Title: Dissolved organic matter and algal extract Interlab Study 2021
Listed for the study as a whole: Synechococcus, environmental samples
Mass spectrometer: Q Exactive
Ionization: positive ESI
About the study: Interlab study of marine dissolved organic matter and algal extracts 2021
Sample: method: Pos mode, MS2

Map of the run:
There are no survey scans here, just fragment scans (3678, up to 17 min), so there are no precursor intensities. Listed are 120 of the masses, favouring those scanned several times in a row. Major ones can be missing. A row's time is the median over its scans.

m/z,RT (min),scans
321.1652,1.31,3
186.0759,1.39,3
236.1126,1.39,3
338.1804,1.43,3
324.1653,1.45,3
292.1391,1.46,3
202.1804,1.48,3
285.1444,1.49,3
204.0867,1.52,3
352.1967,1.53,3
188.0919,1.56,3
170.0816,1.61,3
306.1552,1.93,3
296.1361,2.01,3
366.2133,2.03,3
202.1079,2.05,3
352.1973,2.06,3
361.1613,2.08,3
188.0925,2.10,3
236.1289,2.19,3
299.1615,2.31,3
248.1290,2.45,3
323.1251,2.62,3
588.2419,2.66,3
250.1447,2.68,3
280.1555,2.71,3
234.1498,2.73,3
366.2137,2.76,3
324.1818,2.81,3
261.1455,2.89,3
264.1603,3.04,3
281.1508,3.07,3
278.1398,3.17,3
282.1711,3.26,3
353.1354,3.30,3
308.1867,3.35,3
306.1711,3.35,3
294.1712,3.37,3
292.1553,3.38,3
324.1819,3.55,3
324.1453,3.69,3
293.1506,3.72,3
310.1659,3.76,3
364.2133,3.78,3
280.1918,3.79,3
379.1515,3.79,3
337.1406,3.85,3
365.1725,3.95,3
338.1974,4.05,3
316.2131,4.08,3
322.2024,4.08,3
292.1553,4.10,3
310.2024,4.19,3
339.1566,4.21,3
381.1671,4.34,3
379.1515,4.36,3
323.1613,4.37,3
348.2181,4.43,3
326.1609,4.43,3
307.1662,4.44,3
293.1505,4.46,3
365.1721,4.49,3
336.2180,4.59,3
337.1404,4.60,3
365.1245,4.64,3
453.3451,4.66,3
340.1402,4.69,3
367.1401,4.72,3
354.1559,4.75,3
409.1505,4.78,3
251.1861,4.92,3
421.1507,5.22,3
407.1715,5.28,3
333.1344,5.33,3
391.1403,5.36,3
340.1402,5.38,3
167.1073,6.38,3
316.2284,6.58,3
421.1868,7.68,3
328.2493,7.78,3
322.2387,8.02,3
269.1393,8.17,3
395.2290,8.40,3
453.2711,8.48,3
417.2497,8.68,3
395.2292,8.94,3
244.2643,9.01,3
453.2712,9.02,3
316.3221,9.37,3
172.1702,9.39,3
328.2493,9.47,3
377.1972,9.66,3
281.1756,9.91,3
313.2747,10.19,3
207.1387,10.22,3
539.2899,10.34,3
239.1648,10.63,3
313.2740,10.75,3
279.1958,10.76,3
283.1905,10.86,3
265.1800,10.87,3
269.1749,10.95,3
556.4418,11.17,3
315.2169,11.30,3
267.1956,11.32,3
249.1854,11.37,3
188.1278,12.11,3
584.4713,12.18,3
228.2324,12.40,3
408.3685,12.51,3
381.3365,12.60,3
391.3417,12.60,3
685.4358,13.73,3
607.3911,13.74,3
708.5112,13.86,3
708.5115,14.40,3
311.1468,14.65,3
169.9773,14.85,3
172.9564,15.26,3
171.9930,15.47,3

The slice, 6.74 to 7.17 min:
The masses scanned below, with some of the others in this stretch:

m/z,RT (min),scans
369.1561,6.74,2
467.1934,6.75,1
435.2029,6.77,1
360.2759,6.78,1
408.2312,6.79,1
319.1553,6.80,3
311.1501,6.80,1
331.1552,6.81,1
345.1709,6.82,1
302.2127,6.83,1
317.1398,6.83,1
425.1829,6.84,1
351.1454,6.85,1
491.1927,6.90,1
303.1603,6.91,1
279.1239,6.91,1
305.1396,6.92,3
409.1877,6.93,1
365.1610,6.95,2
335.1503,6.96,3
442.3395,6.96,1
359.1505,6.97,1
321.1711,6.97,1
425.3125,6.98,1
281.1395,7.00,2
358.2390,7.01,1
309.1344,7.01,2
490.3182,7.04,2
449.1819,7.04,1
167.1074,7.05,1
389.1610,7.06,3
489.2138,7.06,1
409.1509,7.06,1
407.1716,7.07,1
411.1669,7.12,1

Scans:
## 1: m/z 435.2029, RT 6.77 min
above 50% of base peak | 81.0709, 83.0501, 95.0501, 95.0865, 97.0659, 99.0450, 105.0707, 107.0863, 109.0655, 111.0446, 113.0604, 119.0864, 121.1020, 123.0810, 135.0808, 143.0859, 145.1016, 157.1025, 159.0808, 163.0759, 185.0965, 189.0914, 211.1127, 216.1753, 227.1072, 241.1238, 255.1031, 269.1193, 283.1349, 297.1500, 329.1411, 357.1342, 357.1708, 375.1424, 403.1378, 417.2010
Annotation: Likely formula C23H30O8 ([M+H]+, ion C23H31O8+).
Peak assignments: 81.0709 = C6H9+; 83.0501 = C5H7O+; 95.0501 = C6H7O+; 95.0865 = C7H11+; 97.0659 = C6H9O+; 99.0450 = C5H7O2+; 105.0707 = C8H9+; 107.0863 = C8H11+; 109.0655 = C7H9O+; 111.0446 = C6H7O2+; 113.0604 = C6H9O2+; 119.0864 = C9H11+; 135.0808 = C9H11O+; 143.0859 = C11H11+; 145.1016 = C11H13+; 157.1025 = C12H13+; 159.0808 = C11H11O+; 163.0759 = C10H11O2+; 185.0965 = C13H13O+; 189.0914 = C12H13O2+; 211.1127 = C15H15O+; 227.1072 = C15H15O2+; 241.1238 = C16H17O2+; 255.1031 = C16H15O3+; 269.1193 = C17H17O3+; 283.1349 = C18H19O3+; 297.1500 = C19H21O3+; 329.1411 = C19H21O5+; 357.1342 = C20H21O6+; 357.1708 = C21H25O5+

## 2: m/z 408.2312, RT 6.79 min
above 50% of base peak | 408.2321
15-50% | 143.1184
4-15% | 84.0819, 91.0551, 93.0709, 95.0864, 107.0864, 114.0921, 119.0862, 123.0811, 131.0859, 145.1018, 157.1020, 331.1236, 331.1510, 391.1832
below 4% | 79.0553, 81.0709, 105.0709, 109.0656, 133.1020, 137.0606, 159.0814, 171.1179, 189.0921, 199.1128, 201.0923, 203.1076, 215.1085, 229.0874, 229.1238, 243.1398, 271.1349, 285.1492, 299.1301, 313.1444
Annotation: Low-mass fragments fit 171.1179 C13H15+, 157.1020 C12H13+, 145.1018 C11H13+, 131.0859 C10H11+, 119.0862 C9H11+, 107.0864 C8H11+, 105.0709 C8H9+, 95.0864 C7H11+, 93.0709 C7H9+, 91.0551 C7H7+, 84.0819 C5H10N+, 81.0709 C6H9+, 79.0553 C6H7+. Often a marker: 91.0551 (benzyl or tropylium), 84.0819 (lysine or pipecolate immonium); isomers are possible.

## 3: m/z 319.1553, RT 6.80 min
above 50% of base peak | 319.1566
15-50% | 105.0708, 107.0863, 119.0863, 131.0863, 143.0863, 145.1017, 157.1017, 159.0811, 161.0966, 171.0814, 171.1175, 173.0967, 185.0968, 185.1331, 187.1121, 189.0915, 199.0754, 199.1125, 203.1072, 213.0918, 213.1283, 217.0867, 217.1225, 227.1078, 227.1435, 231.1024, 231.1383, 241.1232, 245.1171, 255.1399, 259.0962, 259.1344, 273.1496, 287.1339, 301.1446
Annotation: The ion is C18H23O5+.
Peak assignments: 105.0708 = C8H9+; 107.0863 = C8H11+; 119.0863 = C9H11+; 131.0863 = C10H11+; 143.0863 = C11H11+; 145.1017 = C11H13+; 157.1017 = C12H13+; 159.0811 = C11H11O+; 161.0966 = C11H13O+; 171.0814 = C12H11O+; 171.1175 = C13H15+; 173.0967 = C12H13O+; 185.0968 = C13H13O+; 185.1331 = C14H17+; 187.1121 = C13H15O+; 189.0915 = C12H13O2+; 199.0754 = C13H11O2+; 199.1125 = C14H15O+; 203.1072 = C13H15O2+; 213.0918 = C14H13O2+; 213.1283 = C15H17O+; 217.0867 = C13H13O3+; 217.1225 = C14H17O2+; 227.1078 = C15H15O2+; 227.1435 = C16H19O+; 231.1024 = C14H15O3+; 231.1383 = C15H19O2+; 241.1232 = C16H17O2+; 245.1171 = C15H17O3+; 255.1399 = C17H19O2+; 259.0962 = C15H15O4+; 259.1344 = C16H19O3+; 273.1496 = C17H21O3+; 301.1446 = C18H21O4+; 319.1566 = C18H23O5+ precursor

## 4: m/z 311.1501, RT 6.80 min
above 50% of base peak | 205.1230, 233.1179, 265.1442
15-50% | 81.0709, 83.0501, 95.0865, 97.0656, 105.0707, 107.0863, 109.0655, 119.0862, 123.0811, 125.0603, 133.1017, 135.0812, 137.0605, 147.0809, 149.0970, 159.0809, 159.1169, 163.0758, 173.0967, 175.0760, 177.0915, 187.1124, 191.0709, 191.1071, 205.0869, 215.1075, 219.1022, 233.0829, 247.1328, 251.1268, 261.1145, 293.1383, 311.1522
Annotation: Likely formula C16H22O6 ([M+H]+, ion C16H23O6+).
Peak assignments: 81.0709 = C6H9+; 83.0501 = C5H7O+; 95.0865 = C7H11+; 97.0656 = C6H9O+; 105.0707 = C8H9+; 107.0863 = C8H11+; 109.0655 = C7H9O+; 119.0862 = C9H11+; 125.0603 = C7H9O2+; 135.0812 = C9H11O+; 137.0605 = C8H9O2+; 147.0809 = C10H11O+; 149.0970 = C10H13O+; 159.0809 = C11H11O+; 159.1169 = C12H15+; 163.0758 = C10H11O2+; 173.0967 = C12H13O+; 175.0760 = C11H11O2+; 177.0915 = C11H13O2+; 187.1124 = C13H15O+; 191.0709 = C11H11O3+; 191.1071 = C12H15O2+; 205.0869 = C12H13O3+; 205.1230 = C13H17O2+; 215.1075 = C14H15O2+; 219.1022 = C13H15O3+; 233.0829 = C13H13O4+; 233.1179 = C14H17O3+; 247.1328 = C15H19O3+; 261.1145 = C15H17O4+; 265.1442 = C15H21O4+; 293.1383 = C16H21O5+; 311.1522 = C16H23O6+ precursor

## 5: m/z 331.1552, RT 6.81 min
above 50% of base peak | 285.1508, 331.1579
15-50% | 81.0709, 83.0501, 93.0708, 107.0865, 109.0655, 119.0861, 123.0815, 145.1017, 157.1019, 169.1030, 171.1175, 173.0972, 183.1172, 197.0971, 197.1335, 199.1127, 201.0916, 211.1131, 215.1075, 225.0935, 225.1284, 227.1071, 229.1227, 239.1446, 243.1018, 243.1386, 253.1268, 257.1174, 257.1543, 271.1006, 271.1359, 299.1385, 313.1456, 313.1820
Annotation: The ion is C19H23O5+.
Peak assignments: 81.0709 = C6H9+; 83.0501 = C5H7O+; 93.0708 = C7H9+; 107.0865 = C8H11+; 109.0655 = C7H9O+; 119.0861 = C9H11+; 145.1017 = C11H13+; 157.1019 = C12H13+; 169.1030 = C13H13+; 171.1175 = C13H15+; 173.0972 = C12H13O+; 183.1172 = C14H15+; 197.0971 = C14H13O+; 197.1335 = C15H17+; 199.1127 = C14H15O+; 201.0916 = C13H13O2+; 211.1131 = C15H15O+; 215.1075 = C14H15O2+; 225.0935 = C15H13O2+; 225.1284 = C16H17O+; 227.1071 = C15H15O2+; 229.1227 = C15H17O2+; 239.1446 = C17H19O+; 243.1018 = C15H15O3+; 243.1386 = C16H19O2+; 257.1174 = C16H17O3+; 257.1543 = C17H21O2+; 271.1359 = C17H19O3+; 285.1508 = C18H21O3+; 313.1456 = C19H21O4+; 331.1579 = C19H23O5+ precursor

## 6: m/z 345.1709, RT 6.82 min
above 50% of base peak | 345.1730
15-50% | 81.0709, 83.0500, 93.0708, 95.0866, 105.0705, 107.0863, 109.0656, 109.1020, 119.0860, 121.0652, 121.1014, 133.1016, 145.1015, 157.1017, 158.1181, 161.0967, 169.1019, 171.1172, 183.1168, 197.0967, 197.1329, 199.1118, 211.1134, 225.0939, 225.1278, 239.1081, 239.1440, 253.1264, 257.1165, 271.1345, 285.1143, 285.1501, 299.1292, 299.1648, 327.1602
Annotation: The ion is C20H25O5+.
Peak assignments: 81.0709 = C6H9+; 83.0500 = C5H7O+; 93.0708 = C7H9+; 95.0866 = C7H11+; 105.0705 = C8H9+; 107.0863 = C8H11+; 109.0656 = C7H9O+; 109.1020 = C8H13+; 119.0860 = C9H11+; 121.0652 = C8H9O+; 145.1015 = C11H13+; 157.1017 = C12H13+; 161.0967 = C11H13O+; 169.1019 = C13H13+; 171.1172 = C13H15+; 183.1168 = C14H15+; 197.0967 = C14H13O+; 197.1329 = C15H17+; 199.1118 = C14H15O+; 211.1134 = C15H15O+; 225.1278 = C16H17O+; 239.1081 = C16H15O2+; 239.1440 = C17H19O+; 271.1345 = C17H19O3+; 285.1143 = C17H17O4+; 285.1501 = C18H21O3+; 299.1292 = C18H19O4+; 299.1648 = C19H23O3+; 327.1602 = C20H23O4+; 345.1730 = C20H25O5+ precursor

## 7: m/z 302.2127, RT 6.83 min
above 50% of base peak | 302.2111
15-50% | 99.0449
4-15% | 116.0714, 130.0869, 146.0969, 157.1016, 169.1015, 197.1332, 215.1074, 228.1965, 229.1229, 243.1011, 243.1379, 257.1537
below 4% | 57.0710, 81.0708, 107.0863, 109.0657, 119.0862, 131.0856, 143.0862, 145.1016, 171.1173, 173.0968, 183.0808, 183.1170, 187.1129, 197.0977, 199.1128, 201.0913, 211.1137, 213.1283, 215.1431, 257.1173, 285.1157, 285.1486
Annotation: Tentative composition C19H28NO2+.
Peak assignments: 57.0710 = C4H9+; 81.0708 = C6H9+; 99.0449 = C5H7O2+; 107.0863 = C8H11+; 109.0657 = C7H9O+; 116.0714 = C5H10NO2+; 119.0862 = C9H11+; 130.0869 = C6H12NO2+; 131.0856 = C10H11+; 143.0862 = C11H11+; 145.1016 = C11H13+; 146.0969 = C10H12N+; 157.1016 = C12H13+; 169.1015 = C13H13+; 171.1173 = C13H15+; 173.0968 = C12H13O+; 183.1170 = C14H15+; 187.1129 = C13H15O+; 197.1332 = C15H17+; 199.1128 = C14H15O+; 201.0913 = C13H13O2+; 213.1283 = C15H17O+; 215.1074 = C14H15O2+; 215.1431 = C15H19O+; 229.1229 = C15H17O2+; 243.1379 = C16H19O2+; 257.1537 = C17H21O2+; 302.2111 = C19H28NO2+ precursor

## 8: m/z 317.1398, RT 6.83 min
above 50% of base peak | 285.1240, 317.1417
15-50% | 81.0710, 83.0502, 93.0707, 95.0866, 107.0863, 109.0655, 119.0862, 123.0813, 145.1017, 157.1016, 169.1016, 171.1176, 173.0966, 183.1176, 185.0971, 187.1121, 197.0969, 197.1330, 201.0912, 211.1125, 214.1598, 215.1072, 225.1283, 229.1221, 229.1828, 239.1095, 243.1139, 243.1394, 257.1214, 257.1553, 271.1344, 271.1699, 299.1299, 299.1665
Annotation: The ion is C18H21O5+. Possibly formed in the source.
Peak assignments: 81.0710 = C6H9+; 83.0502 = C5H7O+; 93.0707 = C7H9+; 95.0866 = C7H11+; 107.0863 = C8H11+; 109.0655 = C7H9O+; 119.0862 = C9H11+; 145.1017 = C11H13+; 157.1016 = C12H13+; 169.1016 = C13H13+; 171.1176 = C13H15+; 173.0966 = C12H13O+; 183.1176 = C14H15+; 185.0971 = C13H13O+; 187.1121 = C13H15O+; 197.0969 = C14H13O+; 197.1330 = C15H17+; 201.0912 = C13H13O2+; 211.1125 = C15H15O+; 215.1072 = C14H15O2+; 225.1283 = C16H17O+; 229.1221 = C15H17O2+; 243.1394 = C16H19O2+; 271.1344 = C17H19O3+; 299.1299 = C18H19O4+; 317.1417 = C18H21O5+ precursor

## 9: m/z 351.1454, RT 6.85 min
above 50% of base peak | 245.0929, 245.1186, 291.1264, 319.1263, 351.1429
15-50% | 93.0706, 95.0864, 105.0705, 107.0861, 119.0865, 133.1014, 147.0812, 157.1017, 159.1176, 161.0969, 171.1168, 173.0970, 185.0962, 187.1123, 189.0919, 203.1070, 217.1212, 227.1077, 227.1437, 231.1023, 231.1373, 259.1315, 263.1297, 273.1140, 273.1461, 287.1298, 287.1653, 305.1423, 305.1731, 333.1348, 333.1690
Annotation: Likely formula C18H22O7 ([M+H]+, ion C18H23O7+).
Peak assignments: 93.0706 = C7H9+; 95.0864 = C7H11+; 105.0705 = C8H9+; 107.0861 = C8H11+; 119.0865 = C9H11+; 147.0812 = C10H11O+; 157.1017 = C12H13+; 159.1176 = C12H15+; 161.0969 = C11H13O+; 171.1168 = C13H15+; 173.0970 = C12H13O+; 185.0962 = C13H13O+; 187.1123 = C13H15O+; 189.0919 = C12H13O2+; 203.1070 = C13H15O2+; 227.1077 = C15H15O2+; 227.1437 = C16H19O+; 231.1023 = C14H15O3+; 245.1186 = C15H17O3+; 263.1297 = C15H19O4+; 273.1140 = C16H17O4+; 287.1298 = C17H19O4+; 333.1348 = C18H21O6+; 351.1429 = C18H23O7+ precursor

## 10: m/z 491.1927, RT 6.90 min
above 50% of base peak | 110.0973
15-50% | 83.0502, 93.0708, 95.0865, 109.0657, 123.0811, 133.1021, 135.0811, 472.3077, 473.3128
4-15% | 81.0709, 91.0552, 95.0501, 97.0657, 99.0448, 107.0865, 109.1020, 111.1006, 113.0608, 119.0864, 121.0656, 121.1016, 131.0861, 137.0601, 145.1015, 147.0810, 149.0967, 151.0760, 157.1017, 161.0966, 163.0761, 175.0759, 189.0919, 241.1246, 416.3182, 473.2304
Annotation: Low-mass fragments fit 157.1017 C12H13+, 145.1015 C11H13+, 131.0861 C10H11+, 119.0864 C9H11+, 113.0608 C6H9O2+, 110.0973 C7H12N+, 109.1020 C8H13+, 109.0657 C7H9O+, 107.0865 C8H11+, 97.0657 C6H9O+, 95.0865 C7H11+, 95.0501 C6H7O+, 93.0708 C7H9+, 91.0552 C7H7+, 83.0502 C5H7O+, 81.0709 C6H9+.

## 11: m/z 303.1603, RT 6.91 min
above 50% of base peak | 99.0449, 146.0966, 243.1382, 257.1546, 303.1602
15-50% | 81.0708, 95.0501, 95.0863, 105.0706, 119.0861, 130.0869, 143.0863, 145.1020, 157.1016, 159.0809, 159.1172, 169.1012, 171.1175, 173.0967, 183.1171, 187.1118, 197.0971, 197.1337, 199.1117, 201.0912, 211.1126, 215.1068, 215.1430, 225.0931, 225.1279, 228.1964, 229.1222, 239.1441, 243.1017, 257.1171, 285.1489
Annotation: The ion is C18H23O4+.
Peak assignments: 81.0708 = C6H9+; 95.0501 = C6H7O+; 95.0863 = C7H11+; 99.0449 = C5H7O2+; 105.0706 = C8H9+; 119.0861 = C9H11+; 143.0863 = C11H11+; 145.1020 = C11H13+; 157.1016 = C12H13+; 159.0809 = C11H11O+; 159.1172 = C12H15+; 169.1012 = C13H13+; 171.1175 = C13H15+; 173.0967 = C12H13O+; 183.1171 = C14H15+; 187.1118 = C13H15O+; 197.0971 = C14H13O+; 197.1337 = C15H17+; 199.1117 = C14H15O+; 201.0912 = C13H13O2+; 211.1126 = C15H15O+; 215.1068 = C14H15O2+; 215.1430 = C15H19O+; 225.0931 = C15H13O2+; 225.1279 = C16H17O+; 229.1222 = C15H17O2+; 239.1441 = C17H19O+; 243.1017 = C15H15O3+; 243.1382 = C16H19O2+; 257.1171 = C16H17O3+; 257.1546 = C17H21O2+; 285.1489 = C18H21O3+; 303.1602 = C18H23O4+ precursor

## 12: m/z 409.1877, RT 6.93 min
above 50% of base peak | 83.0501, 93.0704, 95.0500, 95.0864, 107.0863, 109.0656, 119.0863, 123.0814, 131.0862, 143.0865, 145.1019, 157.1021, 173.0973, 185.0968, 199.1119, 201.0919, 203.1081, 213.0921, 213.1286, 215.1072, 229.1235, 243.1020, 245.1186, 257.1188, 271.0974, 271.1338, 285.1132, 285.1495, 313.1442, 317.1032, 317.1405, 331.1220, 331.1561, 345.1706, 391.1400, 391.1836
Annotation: Tentative composition C21H29O8+.
Peak assignments: 83.0501 = C5H7O+; 93.0704 = C7H9+; 95.0500 = C6H7O+; 95.0864 = C7H11+; 107.0863 = C8H11+; 109.0656 = C7H9O+; 119.0863 = C9H11+; 131.0862 = C10H11+; 143.0865 = C11H11+; 145.1019 = C11H13+; 157.1021 = C12H13+; 173.0973 = C12H13O+; 185.0968 = C13H13O+; 199.1119 = C14H15O+; 201.0919 = C13H13O2+; 203.1081 = C13H15O2+; 213.0921 = C14H13O2+; 213.1286 = C15H17O+; 215.1072 = C14H15O2+; 229.1235 = C15H17O2+; 243.1020 = C15H15O3+; 245.1186 = C15H17O3+; 257.1188 = C16H17O3+; 271.1338 = C17H19O3+; 285.1495 = C18H21O3+; 313.1442 = C19H21O4+; 317.1405 = C18H21O5+; 331.1561 = C19H23O5+; 345.1706 = C20H25O5+

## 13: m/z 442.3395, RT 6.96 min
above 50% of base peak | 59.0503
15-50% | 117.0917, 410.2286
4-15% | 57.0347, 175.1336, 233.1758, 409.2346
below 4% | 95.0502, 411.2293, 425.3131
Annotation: [M+NH4]+ of C21H44O8; best candidate, uncertain: PPG (7), CC(O)COC(C)COC(C)COC(C)COC(C)COC(C)COC(C)CO. Class: Organooxygen compounds.
Candidates for C21H44O8 [M+NH4]+, with the chance of each: PPG (7), CC(O)COC(C)COC(C)COC(C)COC(C)COC(C)COC(C)CO 0.68; CC(O)COCC(C)OCC(C)OCC(C)OCC(C)OCC(C)OCC(C)O 0.05; something else 0.27
Peak assignments: 57.0347 = C3H5O+; 59.0503 = C3H7O+; 117.0917 = C6H13O2+; 175.1336 = C9H19O3+; 233.1758 = C12H25O4+

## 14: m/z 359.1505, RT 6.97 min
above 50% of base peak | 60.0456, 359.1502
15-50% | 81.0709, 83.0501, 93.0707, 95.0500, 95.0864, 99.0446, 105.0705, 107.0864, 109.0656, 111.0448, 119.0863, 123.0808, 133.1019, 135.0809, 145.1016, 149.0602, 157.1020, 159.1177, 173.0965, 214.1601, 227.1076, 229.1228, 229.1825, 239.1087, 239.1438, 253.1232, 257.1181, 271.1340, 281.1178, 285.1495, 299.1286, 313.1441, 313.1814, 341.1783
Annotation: Likely formula C20H22O6 ([M+H]+, ion C20H23O6+).
Candidates for C20H22O6 [M+H]+, with the chance of each: Triptonide, CC(C)C12OC1C1OC13C1(C)CCC4=C(COC4=O)C1CC1OC13C2=O 0.39; Columbin, CC12CC(c3ccoc3)OC(=O)C1CCC1(C)C2C2C=CC1(O)C(=O)O2 0.14; something else 0.47
Peak assignments: 81.0709 = C6H9+; 83.0501 = C5H7O+; 93.0707 = C7H9+; 95.0500 = C6H7O+; 95.0864 = C7H11+; 99.0446 = C5H7O2+; 105.0705 = C8H9+; 107.0864 = C8H11+; 109.0656 = C7H9O+; 111.0448 = C6H7O2+; 119.0863 = C9H11+; 135.0809 = C9H11O+; 145.1016 = C11H13+; 149.0602 = C9H9O2+; 157.1020 = C12H13+; 159.1177 = C12H15+; 173.0965 = C12H13O+; 227.1076 = C15H15O2+; 229.1228 = C15H17O2+; 239.1087 = C16H15O2+; 239.1438 = C17H19O+; 253.1232 = C17H17O2+; 257.1181 = C16H17O3+; 271.1340 = C17H19O3+; 281.1178 = C18H17O3+; 285.1495 = C18H21O3+; 299.1286 = C18H19O4+; 313.1441 = C19H21O4+; 359.1502 = C20H23O6+ precursor

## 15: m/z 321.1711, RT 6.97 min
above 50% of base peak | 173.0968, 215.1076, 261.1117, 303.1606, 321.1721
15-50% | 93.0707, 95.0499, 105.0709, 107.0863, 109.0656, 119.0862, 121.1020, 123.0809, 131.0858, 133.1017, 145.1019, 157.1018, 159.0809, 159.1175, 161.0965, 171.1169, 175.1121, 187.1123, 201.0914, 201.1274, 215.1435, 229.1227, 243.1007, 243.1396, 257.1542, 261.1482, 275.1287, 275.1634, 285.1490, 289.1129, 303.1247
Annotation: The ion is C18H25O5+.
Peak assignments: 93.0707 = C7H9+; 95.0499 = C6H7O+; 105.0709 = C8H9+; 107.0863 = C8H11+; 109.0656 = C7H9O+; 119.0862 = C9H11+; 131.0858 = C10H11+; 145.1019 = C11H13+; 157.1018 = C12H13+; 159.0809 = C11H11O+; 159.1175 = C12H15+; 161.0965 = C11H13O+; 171.1169 = C13H15+; 173.0968 = C12H13O+; 175.1121 = C12H15O+; 187.1123 = C13H15O+; 201.0914 = C13H13O2+; 201.1274 = C14H17O+; 215.1076 = C14H15O2+; 215.1435 = C15H19O+; 229.1227 = C15H17O2+; 243.1396 = C16H19O2+; 257.1542 = C17H21O2+; 261.1117 = C15H17O4+; 261.1482 = C16H21O3+; 275.1287 = C16H19O4+; 285.1490 = C18H21O3+; 303.1606 = C18H23O4+; 321.1721 = C18H25O5+ precursor

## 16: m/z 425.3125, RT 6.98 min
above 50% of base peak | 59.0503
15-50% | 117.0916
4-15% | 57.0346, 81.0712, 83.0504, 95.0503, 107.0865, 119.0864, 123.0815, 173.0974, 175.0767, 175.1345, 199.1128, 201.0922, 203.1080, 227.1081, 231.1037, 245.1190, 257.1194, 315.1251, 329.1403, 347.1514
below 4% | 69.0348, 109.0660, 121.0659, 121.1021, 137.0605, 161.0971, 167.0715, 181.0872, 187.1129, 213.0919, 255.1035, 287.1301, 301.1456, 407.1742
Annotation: Appears at about the same time as scan 13, and the two masses fit one molecule, C21H44O8, as [M+NH4]+ there and [M+H]+ here. [M+H]+ of C21H44O8: PPG (7), CC(O)COC(C)COC(C)COC(C)COC(C)COC(C)COC(C)CO. Class: Organooxygen compounds.
Candidates for C21H44O8 [M+H]+, with the chance of each: PPG (7), CC(O)COC(C)COC(C)COC(C)COC(C)COC(C)COC(C)CO 0.91; something else 0.09
Peak assignments: 57.0346 = C3H5O+; 59.0503 = C3H7O+; 81.0712 = C6H9+; 83.0504 = C5H7O+; 95.0503 = C6H7O+; 107.0865 = C8H11+; 117.0916 = C6H13O2+; 119.0864 = C9H11+; 173.0974 = C12H13O+; 175.0767 = C11H11O2+; 175.1345 = C9H19O3+; 199.1128 = C14H15O+; 203.1080 = C13H15O2+

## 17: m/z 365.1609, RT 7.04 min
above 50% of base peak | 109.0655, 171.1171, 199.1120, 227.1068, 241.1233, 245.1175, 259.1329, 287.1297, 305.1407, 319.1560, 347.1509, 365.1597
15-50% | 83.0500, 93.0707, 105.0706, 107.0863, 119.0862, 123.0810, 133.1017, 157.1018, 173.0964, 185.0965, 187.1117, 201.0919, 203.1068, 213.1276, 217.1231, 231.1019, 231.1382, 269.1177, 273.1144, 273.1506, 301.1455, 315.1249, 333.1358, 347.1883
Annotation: Likely formula C19H24O7 ([M+H]+, ion C19H25O7+).
Peak assignments: 83.0500 = C5H7O+; 93.0707 = C7H9+; 105.0706 = C8H9+; 107.0863 = C8H11+; 109.0655 = C7H9O+; 119.0862 = C9H11+; 157.1018 = C12H13+; 171.1171 = C13H15+; 173.0964 = C12H13O+; 185.0965 = C13H13O+; 187.1117 = C13H15O+; 199.1120 = C14H15O+; 201.0919 = C13H13O2+; 203.1068 = C13H15O2+; 213.1276 = C15H17O+; 217.1231 = C14H17O2+; 227.1068 = C15H15O2+; 231.1019 = C14H15O3+; 231.1382 = C15H19O2+; 241.1233 = C16H17O2+; 245.1175 = C15H17O3+; 259.1329 = C16H19O3+; 269.1177 = C17H17O3+; 273.1144 = C16H17O4+; 273.1506 = C17H21O3+; 287.1297 = C17H19O4+; 301.1455 = C18H21O4+; 305.1407 = C17H21O5+; 315.1249 = C18H19O5+; 319.1560 = C18H23O5+; 333.1358 = C18H21O6+; 347.1509 = C19H23O6+; 365.1597 = C19H25O7+ precursor

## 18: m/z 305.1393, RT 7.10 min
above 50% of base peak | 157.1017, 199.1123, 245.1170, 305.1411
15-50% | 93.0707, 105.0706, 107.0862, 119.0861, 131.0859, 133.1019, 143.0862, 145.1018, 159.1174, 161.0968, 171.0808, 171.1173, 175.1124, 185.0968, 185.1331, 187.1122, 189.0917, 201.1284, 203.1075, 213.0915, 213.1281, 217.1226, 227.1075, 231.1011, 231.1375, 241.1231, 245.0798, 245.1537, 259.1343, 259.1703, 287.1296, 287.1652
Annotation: The ion is C17H21O5+.
Peak assignments: 93.0707 = C7H9+; 105.0706 = C8H9+; 107.0862 = C8H11+; 119.0861 = C9H11+; 131.0859 = C10H11+; 143.0862 = C11H11+; 145.1018 = C11H13+; 157.1017 = C12H13+; 159.1174 = C12H15+; 161.0968 = C11H13O+; 171.0808 = C12H11O+; 171.1173 = C13H15+; 175.1124 = C12H15O+; 185.0968 = C13H13O+; 185.1331 = C14H17+; 187.1122 = C13H15O+; 189.0917 = C12H13O2+; 199.1123 = C14H15O+; 201.1284 = C14H17O+; 203.1075 = C13H15O2+; 213.0915 = C14H13O2+; 213.1281 = C15H17O+; 217.1226 = C14H17O2+; 227.1075 = C15H15O2+; 231.1011 = C14H15O3+; 231.1375 = C15H19O2+; 241.1231 = C16H17O2+; 245.1170 = C15H17O3+; 259.1343 = C16H19O3+; 287.1296 = C17H19O4+; 305.1411 = C17H21O5+ precursor

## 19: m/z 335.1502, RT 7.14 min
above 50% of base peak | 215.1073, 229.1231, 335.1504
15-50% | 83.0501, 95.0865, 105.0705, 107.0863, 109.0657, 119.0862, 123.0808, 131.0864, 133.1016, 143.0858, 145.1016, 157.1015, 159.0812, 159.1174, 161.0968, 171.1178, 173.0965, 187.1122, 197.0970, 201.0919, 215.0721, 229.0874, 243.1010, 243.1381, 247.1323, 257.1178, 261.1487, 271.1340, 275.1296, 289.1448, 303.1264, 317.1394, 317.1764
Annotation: The ion is C18H23O6+.
Peak assignments: 83.0501 = C5H7O+; 95.0865 = C7H11+; 105.0705 = C8H9+; 107.0863 = C8H11+; 109.0657 = C7H9O+; 119.0862 = C9H11+; 131.0864 = C10H11+; 143.0858 = C11H11+; 145.1016 = C11H13+; 157.1015 = C12H13+; 159.0812 = C11H11O+; 159.1174 = C12H15+; 161.0968 = C11H13O+; 171.1178 = C13H15+; 173.0965 = C12H13O+; 187.1122 = C13H15O+; 197.0970 = C14H13O+; 201.0919 = C13H13O2+; 215.0721 = C13H11O3+; 215.1073 = C14H15O2+; 229.0874 = C14H13O3+; 229.1231 = C15H17O2+; 243.1010 = C15H15O3+; 243.1381 = C16H19O2+; 247.1323 = C15H19O3+; 257.1178 = C16H17O3+; 261.1487 = C16H21O3+; 271.1340 = C17H19O3+; 275.1296 = C16H19O4+; 289.1448 = C17H21O4+; 317.1394 = C18H21O5+; 335.1504 = C18H23O6+ precursor

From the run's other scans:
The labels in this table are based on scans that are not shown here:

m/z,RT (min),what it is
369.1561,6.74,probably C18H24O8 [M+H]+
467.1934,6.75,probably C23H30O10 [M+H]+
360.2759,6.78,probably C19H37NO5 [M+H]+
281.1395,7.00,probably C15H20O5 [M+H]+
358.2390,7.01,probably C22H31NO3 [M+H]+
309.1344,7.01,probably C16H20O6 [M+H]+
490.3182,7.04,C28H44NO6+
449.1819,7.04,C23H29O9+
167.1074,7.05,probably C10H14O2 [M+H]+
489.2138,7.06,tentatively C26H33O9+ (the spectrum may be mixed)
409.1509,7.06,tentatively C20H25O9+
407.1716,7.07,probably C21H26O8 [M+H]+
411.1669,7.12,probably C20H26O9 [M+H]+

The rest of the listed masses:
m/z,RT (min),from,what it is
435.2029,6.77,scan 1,probably C23H30O8 [M+H]+
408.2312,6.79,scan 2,not assigned
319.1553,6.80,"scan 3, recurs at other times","C18H23O5+ (perhaps background, or a peak's tail)"
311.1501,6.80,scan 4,probably C16H22O6 [M+H]+
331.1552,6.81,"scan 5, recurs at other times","C19H23O5+ (perhaps background, or a peak's tail)"
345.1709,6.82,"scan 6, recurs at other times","C20H25O5+ (perhaps background, or a peak's tail)"
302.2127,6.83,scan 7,tentatively C19H28NO2+
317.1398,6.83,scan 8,C18H21O5+
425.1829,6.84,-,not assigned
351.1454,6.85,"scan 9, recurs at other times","probably C18H22O7 [M+H]+ (perhaps background, or a peak's tail)"
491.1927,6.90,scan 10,not assigned
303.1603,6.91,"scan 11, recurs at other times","C18H23O4+ (perhaps background, or a peak's tail)"
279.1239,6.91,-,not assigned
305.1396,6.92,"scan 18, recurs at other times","C17H21O5+ (perhaps background, or a peak's tail)"
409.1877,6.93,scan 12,tentatively C21H29O8+
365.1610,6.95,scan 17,probably C19H24O7 [M+H]+
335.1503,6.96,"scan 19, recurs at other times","C18H23O6+ (perhaps background, or a peak's tail)"
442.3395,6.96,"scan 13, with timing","probably [M+NH4]+ of the molecule that gives 425.3125 (PPG (7)), usually a lab contaminant"
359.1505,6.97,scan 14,probably C20H22O6 [M+H]+
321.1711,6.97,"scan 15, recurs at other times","C18H25O5+ (perhaps background, or a peak's tail)"
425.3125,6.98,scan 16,"PPG (7), C21H44O8 [M+H]+, usually a lab contaminant"
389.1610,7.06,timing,probably [M+H-H2O]+ of the molecule that gives 407.1716 (C21H26O8)

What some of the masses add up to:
- At 6.98 min, 2 masses probably come from one molecule, PPG (7) (C21H44O8), usually a lab contaminant: 425.3125 [M+H]+ and 442.3395 [M+NH4]+.
- At 7.07 min, 2 masses probably come from one molecule, C21H26O8: 407.1716 [M+H]+ and 389.1610 [M+H-H2O]+.